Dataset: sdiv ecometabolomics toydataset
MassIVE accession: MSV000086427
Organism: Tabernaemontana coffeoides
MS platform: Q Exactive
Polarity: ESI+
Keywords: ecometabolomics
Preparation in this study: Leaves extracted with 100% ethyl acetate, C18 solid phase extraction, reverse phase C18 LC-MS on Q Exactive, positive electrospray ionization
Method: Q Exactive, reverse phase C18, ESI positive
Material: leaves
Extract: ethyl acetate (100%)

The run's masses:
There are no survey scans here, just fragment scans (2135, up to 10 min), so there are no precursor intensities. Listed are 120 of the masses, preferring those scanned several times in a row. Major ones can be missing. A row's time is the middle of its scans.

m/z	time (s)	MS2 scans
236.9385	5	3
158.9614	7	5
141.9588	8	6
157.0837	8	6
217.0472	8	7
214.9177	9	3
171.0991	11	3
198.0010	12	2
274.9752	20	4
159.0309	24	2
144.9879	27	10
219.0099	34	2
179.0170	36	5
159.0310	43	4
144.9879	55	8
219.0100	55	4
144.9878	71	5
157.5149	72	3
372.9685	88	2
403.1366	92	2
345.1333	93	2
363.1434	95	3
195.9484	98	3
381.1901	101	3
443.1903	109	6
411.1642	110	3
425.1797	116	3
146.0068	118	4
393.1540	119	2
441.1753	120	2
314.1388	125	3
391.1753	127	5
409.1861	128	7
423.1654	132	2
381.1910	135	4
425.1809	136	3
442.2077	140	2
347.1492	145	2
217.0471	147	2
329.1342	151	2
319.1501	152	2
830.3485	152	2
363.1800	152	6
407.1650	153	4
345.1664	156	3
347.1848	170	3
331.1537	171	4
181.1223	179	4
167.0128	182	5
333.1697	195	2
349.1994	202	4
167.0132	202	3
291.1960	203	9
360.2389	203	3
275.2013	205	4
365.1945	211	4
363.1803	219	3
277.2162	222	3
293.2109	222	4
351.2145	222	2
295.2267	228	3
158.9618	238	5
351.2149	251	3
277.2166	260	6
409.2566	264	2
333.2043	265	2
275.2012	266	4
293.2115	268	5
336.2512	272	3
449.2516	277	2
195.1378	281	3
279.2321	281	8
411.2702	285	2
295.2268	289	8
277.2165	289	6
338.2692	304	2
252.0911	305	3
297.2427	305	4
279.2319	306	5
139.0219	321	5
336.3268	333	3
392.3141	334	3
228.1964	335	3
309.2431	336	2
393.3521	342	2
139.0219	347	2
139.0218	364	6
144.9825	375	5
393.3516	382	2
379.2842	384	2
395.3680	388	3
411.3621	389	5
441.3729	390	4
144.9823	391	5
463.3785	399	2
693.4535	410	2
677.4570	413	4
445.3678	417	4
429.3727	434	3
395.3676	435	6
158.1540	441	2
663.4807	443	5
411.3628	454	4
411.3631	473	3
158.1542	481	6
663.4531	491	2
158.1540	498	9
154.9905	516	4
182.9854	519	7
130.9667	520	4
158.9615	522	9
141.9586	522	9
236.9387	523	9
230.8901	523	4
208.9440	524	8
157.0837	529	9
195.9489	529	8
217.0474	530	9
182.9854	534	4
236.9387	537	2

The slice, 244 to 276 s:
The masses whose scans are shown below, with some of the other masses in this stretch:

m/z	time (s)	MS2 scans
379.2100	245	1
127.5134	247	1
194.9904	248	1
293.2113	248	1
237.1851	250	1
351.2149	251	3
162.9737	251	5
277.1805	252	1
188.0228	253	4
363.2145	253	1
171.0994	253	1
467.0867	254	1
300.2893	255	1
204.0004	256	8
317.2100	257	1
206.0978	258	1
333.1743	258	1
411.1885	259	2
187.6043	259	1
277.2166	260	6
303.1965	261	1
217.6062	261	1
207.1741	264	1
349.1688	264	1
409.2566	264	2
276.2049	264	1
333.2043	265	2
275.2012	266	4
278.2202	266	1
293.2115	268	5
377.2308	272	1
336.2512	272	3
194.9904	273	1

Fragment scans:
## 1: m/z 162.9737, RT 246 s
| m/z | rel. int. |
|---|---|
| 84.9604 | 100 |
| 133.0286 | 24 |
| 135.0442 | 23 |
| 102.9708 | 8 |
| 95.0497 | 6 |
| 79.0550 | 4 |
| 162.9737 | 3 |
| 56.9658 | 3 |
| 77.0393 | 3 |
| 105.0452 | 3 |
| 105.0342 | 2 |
Likely calcium adduct ion: CaC3H7O3S+.

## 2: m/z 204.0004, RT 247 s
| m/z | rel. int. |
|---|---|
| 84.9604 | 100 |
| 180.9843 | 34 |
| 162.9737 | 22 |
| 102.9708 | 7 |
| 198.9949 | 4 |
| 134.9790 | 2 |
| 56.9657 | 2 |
Likely inorganic or metal-containing ion.

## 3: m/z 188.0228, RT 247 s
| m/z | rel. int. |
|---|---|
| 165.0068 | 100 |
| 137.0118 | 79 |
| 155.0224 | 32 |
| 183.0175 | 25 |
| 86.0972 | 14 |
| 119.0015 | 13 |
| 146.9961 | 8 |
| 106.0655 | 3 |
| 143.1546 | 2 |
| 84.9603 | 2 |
Likely calcium adduct ion: CaC5H10NO4+.

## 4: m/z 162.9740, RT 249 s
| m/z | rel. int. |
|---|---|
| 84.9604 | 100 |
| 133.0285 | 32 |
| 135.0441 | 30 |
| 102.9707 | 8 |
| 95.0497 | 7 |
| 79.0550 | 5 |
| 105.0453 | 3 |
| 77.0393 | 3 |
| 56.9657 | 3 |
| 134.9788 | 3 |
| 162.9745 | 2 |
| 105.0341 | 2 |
Likely calcium adduct ion: CaC3H7O3S+.

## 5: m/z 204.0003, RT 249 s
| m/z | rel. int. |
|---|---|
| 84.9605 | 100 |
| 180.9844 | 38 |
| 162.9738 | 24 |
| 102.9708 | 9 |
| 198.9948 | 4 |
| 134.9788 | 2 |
Likely inorganic or metal-containing ion.

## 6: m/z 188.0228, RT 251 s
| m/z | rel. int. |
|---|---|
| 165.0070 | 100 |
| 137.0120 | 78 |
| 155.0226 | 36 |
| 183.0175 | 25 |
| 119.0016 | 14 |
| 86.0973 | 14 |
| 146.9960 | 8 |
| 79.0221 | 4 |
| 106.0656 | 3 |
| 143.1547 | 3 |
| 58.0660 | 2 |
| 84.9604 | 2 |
Likely calcium adduct ion: CaC5H10NO4+.

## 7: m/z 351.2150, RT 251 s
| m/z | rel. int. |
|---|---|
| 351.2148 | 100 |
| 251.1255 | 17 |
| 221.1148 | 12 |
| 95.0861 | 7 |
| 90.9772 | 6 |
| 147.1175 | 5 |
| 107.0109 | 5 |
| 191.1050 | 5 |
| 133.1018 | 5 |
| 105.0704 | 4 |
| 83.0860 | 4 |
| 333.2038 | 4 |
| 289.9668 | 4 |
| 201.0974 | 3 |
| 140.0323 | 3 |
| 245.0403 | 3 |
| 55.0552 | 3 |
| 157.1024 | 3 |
Ion formula probably C18H32NaO5+. This scan alone may not settle the call.
Assigned peaks: m/z 55.0552 C4H7+; m/z 83.0860 C6H11+; m/z 95.0861 C7H11+; m/z 105.0704 C8H9+; m/z 107.0109 C4H4NaO2+; m/z 133.1018 C10H13+; m/z 147.1175 C11H15+; m/z 157.1024 C12H13+; m/z 191.1050 C10H16NaO2+; m/z 221.1148 C11H18NaO3+; m/z 251.1255 C12H20NaO4+; m/z 333.2038 C18H30NaO4+ (loss of H2O); m/z 351.2148 C18H32NaO5+ (precursor)

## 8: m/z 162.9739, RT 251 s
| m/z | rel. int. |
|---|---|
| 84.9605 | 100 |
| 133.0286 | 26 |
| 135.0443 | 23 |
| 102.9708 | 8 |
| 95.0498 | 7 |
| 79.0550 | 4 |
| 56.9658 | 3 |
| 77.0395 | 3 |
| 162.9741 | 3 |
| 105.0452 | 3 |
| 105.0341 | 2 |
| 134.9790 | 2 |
Likely calcium adduct ion: CaC3H7O3S+.

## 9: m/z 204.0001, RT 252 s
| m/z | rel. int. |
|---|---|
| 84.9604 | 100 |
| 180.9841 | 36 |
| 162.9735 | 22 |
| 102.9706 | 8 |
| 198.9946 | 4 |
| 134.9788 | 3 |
Likely inorganic or metal-containing ion.

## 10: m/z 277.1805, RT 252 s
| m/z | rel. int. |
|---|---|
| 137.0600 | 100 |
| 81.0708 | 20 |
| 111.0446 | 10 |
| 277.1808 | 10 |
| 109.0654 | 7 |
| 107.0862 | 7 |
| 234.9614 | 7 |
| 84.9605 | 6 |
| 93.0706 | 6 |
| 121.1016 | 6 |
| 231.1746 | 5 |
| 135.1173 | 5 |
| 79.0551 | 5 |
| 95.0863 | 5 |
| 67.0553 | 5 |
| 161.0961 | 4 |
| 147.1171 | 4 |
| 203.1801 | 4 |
Ion formula C17H25O3+; adduct and structure open.
Assigned peaks: m/z 67.0553 C5H7+; m/z 79.0551 C6H7+; m/z 81.0708 C6H9+; m/z 93.0706 C7H9+; m/z 95.0863 C7H11+; m/z 107.0862 C8H11+; m/z 109.0654 C7H9O+; m/z 111.0446 C6H7O2+; m/z 121.1016 C9H13+; m/z 135.1173 C10H15+; m/z 137.0600 C8H9O2+; m/z 147.1171 C11H15+; m/z 161.0961 C11H13O+; m/z 203.1801 C15H23+ (loss of C2H2O3); m/z 231.1746 C16H23O+ (loss of CH2O2); m/z 277.1808 C17H25O3+ (precursor)

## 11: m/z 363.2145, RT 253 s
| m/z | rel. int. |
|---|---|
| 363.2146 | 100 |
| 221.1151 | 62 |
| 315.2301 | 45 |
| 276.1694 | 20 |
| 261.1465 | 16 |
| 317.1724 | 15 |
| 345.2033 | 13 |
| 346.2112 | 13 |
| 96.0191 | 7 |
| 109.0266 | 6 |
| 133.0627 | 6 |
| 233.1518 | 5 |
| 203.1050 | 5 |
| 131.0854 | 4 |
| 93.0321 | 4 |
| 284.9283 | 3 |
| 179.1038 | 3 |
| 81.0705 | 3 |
Ion formula probably C19H32NaO5+. This scan alone may not settle the call.
Assigned peaks: m/z 81.0705 C6H9+; m/z 93.0321 C4H6NaO+; m/z 109.0266 C4H6NaO2+; m/z 131.0854 C10H11+; m/z 133.0627 C7H10NaO+; m/z 179.1038 C9H16NaO2+; m/z 203.1050 C11H16NaO2+; m/z 221.1151 C11H18NaO3+; m/z 233.1518 C13H22NaO2+; m/z 261.1465 C14H22NaO3+; m/z 317.1724 C17H26NaO4+ (loss of C2H6O); m/z 345.2033 C19H30NaO4+ (loss of H2O); m/z 363.2146 C19H32NaO5+ (precursor)

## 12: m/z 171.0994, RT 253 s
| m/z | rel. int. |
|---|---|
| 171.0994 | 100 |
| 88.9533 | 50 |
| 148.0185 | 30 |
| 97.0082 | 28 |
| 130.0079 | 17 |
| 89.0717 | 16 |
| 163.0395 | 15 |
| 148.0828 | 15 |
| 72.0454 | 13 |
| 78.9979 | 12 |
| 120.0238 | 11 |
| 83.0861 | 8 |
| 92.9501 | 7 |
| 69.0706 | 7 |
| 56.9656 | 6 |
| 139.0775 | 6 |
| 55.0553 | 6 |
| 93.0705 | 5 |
No formula scored well. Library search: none.

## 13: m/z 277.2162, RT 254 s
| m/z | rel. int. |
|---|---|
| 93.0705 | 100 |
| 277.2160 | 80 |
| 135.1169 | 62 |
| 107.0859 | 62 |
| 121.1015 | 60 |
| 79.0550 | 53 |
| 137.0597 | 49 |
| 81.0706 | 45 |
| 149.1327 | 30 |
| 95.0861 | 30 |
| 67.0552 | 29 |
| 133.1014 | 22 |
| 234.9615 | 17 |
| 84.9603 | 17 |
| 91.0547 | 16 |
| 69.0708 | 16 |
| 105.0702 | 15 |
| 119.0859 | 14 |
Ion formula C18H29O2+; adduct and structure open. Likely class: Fatty Acyls.
Assigned peaks: m/z 67.0552 C5H7+; m/z 69.0708 C5H9+; m/z 79.0550 C6H7+; m/z 81.0706 C6H9+; m/z 91.0547 C7H7+; m/z 93.0705 C7H9+; m/z 95.0861 C7H11+; m/z 105.0702 C8H9+; m/z 107.0859 C8H11+; m/z 119.0859 C9H11+; m/z 121.1015 C9H13+; m/z 133.1014 C10H13+; m/z 135.1169 C10H15+; m/z 137.0597 C8H9O2+; m/z 149.1327 C11H17+; m/z 277.2160 C18H29O2+ (precursor)

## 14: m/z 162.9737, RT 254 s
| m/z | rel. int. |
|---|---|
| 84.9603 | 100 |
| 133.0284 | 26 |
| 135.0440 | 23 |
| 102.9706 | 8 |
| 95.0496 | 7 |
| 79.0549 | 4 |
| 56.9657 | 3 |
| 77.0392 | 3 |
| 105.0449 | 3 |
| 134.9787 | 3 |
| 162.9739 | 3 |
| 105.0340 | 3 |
Likely calcium adduct ion: CaC3H7O3S+.

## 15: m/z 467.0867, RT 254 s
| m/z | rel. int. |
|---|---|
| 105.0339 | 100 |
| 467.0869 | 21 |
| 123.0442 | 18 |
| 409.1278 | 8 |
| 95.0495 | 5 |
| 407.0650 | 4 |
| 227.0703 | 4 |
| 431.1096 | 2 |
Ion C23H21ClNaO7+, likely [M+Na]+ of C23H21ClO7; structure open.
Assigned peaks: m/z 95.0495 C6H7O+; m/z 105.0339 C7H5O+; m/z 123.0442 C7H7O2+; m/z 407.0650 C21H17ClNaO5+ (loss of C2H4O2); m/z 409.1278 C23H21O7+ (loss of ClNa); m/z 467.0869 C23H21ClNaO7+ (precursor)
Chance of each structure for C23H21ClO7 [M+Na]+: CC(=O)OC1C(COC(=O)c2ccccc2)=CC(Cl)C(O)C1OC(=O)c1ccccc1 0.16; CC(=O)OC1C(OC(=O)c2ccccc2)C=CC(Cl)C1(O)COC(=O)c1ccccc1 (in silico) 0.12; CC(=O)OC1C=CC(Cl)C(O)(COC(=O)c2ccccc2)C1OC(=O)c1ccccc1 (in silico) 0.06; something else 0.66

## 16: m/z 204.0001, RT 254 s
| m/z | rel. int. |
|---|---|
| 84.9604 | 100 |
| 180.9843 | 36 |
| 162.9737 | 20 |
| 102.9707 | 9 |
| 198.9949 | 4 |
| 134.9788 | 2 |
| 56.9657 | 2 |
Likely inorganic or metal-containing ion.

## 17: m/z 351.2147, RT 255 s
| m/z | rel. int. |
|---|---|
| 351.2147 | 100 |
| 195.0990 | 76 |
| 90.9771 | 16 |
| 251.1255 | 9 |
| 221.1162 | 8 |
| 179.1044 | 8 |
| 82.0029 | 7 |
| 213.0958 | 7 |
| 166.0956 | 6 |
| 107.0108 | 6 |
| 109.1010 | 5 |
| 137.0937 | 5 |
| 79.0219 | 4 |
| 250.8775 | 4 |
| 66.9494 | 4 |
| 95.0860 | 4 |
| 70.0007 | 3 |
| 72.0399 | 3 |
Ion C18H32NaO5+, likely [M+Na]+ of C18H32O5; structure open. This scan alone may not settle the call.
Assigned peaks: m/z 95.0860 C7H11+; m/z 107.0108 C4H4NaO2+; m/z 109.1010 C8H13+; m/z 137.0937 C7H14NaO+; m/z 179.1044 C9H16NaO2+; m/z 195.0990 C9H16NaO3+; m/z 221.1162 C11H18NaO3+; m/z 251.1255 C12H20NaO4+; m/z 351.2147 C18H32NaO5+ (precursor)

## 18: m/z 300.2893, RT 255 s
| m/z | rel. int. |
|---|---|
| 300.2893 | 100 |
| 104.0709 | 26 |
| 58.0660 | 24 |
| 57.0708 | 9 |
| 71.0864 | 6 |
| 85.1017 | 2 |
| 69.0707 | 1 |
Ion formula C18H38NO2+; adduct and structure open.
Assigned peaks: m/z 57.0708 C4H9+; m/z 58.0660 C3H8N+; m/z 71.0864 C5H11+; m/z 85.1017 C6H13+; m/z 104.0709 C4H10NO2+; m/z 300.2893 C18H38NO2+ (precursor)
Chance of each structure: laurcetium, CCCCCCCCCCCC[N+](C)(C)CC(=O)OCC as [M]+ 0.06; carboxymethyl-dimethyl-tetradecylazanium, CCCCCCCCCCCCCC[N+](C)(C)CC(=O)O as [M+H]+ 0.04; something else 0.90

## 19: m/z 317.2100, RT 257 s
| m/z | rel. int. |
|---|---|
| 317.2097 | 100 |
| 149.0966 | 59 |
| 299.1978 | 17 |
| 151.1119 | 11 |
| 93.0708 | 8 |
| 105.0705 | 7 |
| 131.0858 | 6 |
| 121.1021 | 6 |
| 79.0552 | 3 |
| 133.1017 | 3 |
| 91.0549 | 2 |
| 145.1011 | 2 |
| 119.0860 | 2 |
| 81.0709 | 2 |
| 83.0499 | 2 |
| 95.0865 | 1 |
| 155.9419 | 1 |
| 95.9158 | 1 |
Tentatively Cinerin i, CC=CCC1=C(C)C(OC(=O)C2C(C=C(C)C)C2(C)C)CC1=O (C20H28O3, [M+H]+).
Assigned peaks: m/z 79.0552 C6H7+; m/z 93.0708 C7H9+; m/z 105.0705 C8H9+; m/z 121.1021 C9H13+; m/z 131.0858 C10H11+; m/z 133.1017 C10H13+; m/z 149.0966 C10H13O+; m/z 151.1119 C10H15O+; m/z 317.2097 C20H29O3+ (precursor)
Chance of each structure for C20H28O3 [M+H]+: Cinerin i, CC=CCC1=C(C)C(OC(=O)C2C(C=C(C)C)C2(C)C)CC1=O 0.57; something else 0.43

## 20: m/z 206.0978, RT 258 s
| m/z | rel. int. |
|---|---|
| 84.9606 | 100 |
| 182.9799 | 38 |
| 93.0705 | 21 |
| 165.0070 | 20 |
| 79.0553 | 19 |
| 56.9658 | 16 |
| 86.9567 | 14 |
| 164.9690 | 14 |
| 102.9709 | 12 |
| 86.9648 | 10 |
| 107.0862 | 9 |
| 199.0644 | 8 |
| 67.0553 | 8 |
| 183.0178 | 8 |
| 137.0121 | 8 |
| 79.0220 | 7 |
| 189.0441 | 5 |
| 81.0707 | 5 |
By mass alone: 67.0553 C5H7+. No formula scored well. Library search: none.

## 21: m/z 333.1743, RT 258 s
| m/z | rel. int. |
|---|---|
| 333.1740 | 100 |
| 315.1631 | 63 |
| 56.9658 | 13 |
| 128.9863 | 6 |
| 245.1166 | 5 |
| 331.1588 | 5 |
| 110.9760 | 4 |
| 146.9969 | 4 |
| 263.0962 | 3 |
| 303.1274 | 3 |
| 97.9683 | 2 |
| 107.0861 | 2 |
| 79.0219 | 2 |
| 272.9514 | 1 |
Likely calcium adduct ion: CaC18H29O3+.

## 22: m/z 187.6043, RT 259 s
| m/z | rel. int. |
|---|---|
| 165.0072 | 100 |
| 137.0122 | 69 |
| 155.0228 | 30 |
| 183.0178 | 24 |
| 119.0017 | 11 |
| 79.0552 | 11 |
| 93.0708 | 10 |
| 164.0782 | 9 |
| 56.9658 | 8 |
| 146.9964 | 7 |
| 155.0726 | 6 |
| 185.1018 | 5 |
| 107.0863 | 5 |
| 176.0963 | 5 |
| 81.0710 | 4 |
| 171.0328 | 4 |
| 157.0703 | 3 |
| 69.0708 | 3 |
No formula scored well. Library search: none.

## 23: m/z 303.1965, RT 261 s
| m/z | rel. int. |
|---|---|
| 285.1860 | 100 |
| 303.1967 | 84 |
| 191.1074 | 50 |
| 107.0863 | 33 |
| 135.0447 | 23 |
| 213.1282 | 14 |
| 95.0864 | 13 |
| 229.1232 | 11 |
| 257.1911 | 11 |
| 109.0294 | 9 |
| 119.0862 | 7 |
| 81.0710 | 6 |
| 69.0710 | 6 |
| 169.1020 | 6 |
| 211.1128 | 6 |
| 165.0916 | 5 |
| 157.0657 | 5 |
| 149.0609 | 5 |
Ion formula C19H27O3+; adduct and structure open.
Assigned peaks: m/z 69.0710 C5H9+; m/z 81.0710 C6H9+; m/z 95.0864 C7H11+; m/z 107.0863 C8H11+; m/z 109.0294 C6H5O2+; m/z 119.0862 C9H11+; m/z 135.0447 C8H7O2+; m/z 149.0609 C9H9O2+; m/z 157.0657 C11H9O+; m/z 165.0916 C10H13O2+; m/z 169.1020 C13H13+; m/z 191.1074 C12H15O2+; m/z 213.1282 C15H17O+ (loss of C4H10O2); m/z 229.1232 C15H17O2+ (loss of C4H10O); m/z 257.1911 C18H25O+ (loss of CH2O2); m/z 285.1860 C19H25O2+ (loss of H2O); m/z 303.1967 C19H27O3+ (precursor)

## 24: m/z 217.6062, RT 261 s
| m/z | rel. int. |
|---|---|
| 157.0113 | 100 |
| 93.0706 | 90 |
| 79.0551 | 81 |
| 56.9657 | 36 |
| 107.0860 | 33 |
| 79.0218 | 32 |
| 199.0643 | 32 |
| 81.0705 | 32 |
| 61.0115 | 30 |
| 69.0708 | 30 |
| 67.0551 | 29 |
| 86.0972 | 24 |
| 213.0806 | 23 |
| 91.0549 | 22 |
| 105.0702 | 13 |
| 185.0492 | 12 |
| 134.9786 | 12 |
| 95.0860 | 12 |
No formula scored well. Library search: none.

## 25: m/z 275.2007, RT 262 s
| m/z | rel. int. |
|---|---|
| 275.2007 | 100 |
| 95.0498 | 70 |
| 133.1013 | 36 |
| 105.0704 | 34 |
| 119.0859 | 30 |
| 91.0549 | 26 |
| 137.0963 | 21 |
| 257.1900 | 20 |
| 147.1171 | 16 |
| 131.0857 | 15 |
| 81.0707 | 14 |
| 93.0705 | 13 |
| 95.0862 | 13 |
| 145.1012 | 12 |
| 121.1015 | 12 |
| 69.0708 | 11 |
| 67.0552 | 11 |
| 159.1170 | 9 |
Ion formula C18H27O2+; adduct and structure open.
Assigned peaks: m/z 67.0552 C5H7+; m/z 69.0708 C5H9+; m/z 81.0707 C6H9+; m/z 91.0549 C7H7+; m/z 93.0705 C7H9+; m/z 95.0498 C6H7O+; m/z 95.0862 C7H11+; m/z 105.0704 C8H9+; m/z 119.0859 C9H11+; m/z 121.1015 C9H13+; m/z 131.0857 C10H11+; m/z 133.1013 C10H13+; m/z 137.0963 C9H13O+; m/z 145.1012 C11H13+; m/z 147.1171 C11H15+; m/z 159.1170 C12H15+; m/z 257.1900 C18H25O+ (loss of H2O); m/z 275.2007 C18H27O2+ (precursor)

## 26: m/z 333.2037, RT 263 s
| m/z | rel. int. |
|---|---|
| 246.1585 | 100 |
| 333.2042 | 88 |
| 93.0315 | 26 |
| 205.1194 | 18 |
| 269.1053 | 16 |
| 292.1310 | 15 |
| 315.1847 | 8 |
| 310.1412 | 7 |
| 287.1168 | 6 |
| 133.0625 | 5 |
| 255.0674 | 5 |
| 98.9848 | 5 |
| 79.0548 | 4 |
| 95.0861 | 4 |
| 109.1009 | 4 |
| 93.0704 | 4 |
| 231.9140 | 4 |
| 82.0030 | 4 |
Ion formula probably C18H30NaO4+. This scan alone may not settle the call.
Assigned peaks: m/z 79.0548 C6H7+; m/z 93.0315 C4H6NaO+; m/z 93.0704 C7H9+; m/z 95.0861 C7H11+; m/z 109.1009 C8H13+; m/z 133.0625 C7H10NaO+; m/z 205.1194 C11H18NaO2+; m/z 333.2042 C18H30NaO4+ (precursor)

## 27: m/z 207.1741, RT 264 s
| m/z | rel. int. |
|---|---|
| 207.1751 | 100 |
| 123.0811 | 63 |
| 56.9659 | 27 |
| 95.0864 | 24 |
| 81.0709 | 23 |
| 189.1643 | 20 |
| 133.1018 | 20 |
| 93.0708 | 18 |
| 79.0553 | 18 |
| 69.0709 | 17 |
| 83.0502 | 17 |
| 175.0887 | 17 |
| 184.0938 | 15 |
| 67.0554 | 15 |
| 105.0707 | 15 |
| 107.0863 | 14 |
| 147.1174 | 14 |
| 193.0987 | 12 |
Ion formula C14H23O+; adduct and structure open.
Assigned peaks: m/z 67.0554 C5H7+; m/z 69.0709 C5H9+; m/z 79.0553 C6H7+; m/z 81.0709 C6H9+; m/z 83.0502 C5H7O+; m/z 93.0708 C7H9+; m/z 95.0864 C7H11+; m/z 105.0707 C8H9+; m/z 107.0863 C8H11+; m/z 123.0811 C8H11O+ (loss of C6H12); m/z 133.1018 C10H13+ (loss of C4H10O); m/z 147.1174 C11H15+ (loss of C3H8O); m/z 189.1643 C14H21+ (loss of H2O); m/z 207.1751 C14H23O+ (precursor)

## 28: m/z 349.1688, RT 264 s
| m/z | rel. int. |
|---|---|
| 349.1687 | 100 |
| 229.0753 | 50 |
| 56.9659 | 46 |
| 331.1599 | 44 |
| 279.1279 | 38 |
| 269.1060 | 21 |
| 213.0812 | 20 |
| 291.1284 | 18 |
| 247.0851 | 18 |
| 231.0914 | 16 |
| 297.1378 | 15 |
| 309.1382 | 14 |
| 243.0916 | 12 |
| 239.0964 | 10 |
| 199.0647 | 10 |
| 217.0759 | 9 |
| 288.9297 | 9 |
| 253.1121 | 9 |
Losses from the precursor: H2O to 331.1599. No formula scored well. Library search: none.

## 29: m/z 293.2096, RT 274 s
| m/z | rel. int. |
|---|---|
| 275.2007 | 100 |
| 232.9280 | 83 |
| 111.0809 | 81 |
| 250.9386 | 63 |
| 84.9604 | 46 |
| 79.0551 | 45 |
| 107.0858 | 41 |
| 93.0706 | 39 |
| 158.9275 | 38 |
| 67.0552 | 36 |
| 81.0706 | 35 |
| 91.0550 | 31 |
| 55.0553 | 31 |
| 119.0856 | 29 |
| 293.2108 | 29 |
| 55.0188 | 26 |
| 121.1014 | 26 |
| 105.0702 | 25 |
Ion formula probably C18H29O3+.
Assigned peaks: m/z 55.0188 C3H3O+; m/z 55.0553 C4H7+; m/z 67.0552 C5H7+; m/z 79.0551 C6H7+; m/z 81.0706 C6H9+; m/z 91.0550 C7H7+; m/z 93.0706 C7H9+; m/z 105.0702 C8H9+; m/z 107.0858 C8H11+; m/z 111.0809 C7H11O+; m/z 119.0856 C9H11+; m/z 121.1014 C9H13+; m/z 275.2007 C18H27O2+ (loss of H2O); m/z 293.2108 C18H29O3+ (precursor)

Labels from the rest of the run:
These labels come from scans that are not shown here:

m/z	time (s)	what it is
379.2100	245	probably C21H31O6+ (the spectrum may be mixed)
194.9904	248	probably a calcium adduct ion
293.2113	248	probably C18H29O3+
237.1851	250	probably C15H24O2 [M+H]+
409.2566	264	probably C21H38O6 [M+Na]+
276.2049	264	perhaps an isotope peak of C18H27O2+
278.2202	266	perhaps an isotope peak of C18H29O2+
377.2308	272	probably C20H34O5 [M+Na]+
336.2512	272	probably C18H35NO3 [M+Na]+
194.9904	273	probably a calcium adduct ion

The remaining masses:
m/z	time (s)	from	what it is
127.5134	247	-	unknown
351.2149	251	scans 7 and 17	probably C18H32O5 [M+Na]+
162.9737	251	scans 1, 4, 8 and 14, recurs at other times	probably a calcium adduct ion (perhaps background, or a peak's tail)
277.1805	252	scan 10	C17H25O3+
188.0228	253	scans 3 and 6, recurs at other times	probably a calcium adduct ion (perhaps background, or a peak's tail)
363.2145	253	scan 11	tentatively C19H32NaO5+
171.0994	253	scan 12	unknown
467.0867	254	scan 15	probably C23H21ClO7 [M+Na]+
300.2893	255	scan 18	C18H38NO2+
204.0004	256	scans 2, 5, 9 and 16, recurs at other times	probably an inorganic or metal-containing ion (perhaps background, or a peak's tail)
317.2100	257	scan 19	tentatively Cinerin i, C20H28O3 [M+H]+
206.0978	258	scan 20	unknown
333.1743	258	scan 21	probably a calcium adduct ion
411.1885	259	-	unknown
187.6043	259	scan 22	unknown
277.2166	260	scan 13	C18H29O2+
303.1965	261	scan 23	C19H27O3+
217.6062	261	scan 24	unknown
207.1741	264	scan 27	C14H23O+
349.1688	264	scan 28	unknown
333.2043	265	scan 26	tentatively C18H30NaO4+
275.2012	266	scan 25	C18H27O2+
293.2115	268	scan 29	tentatively C18H29O3+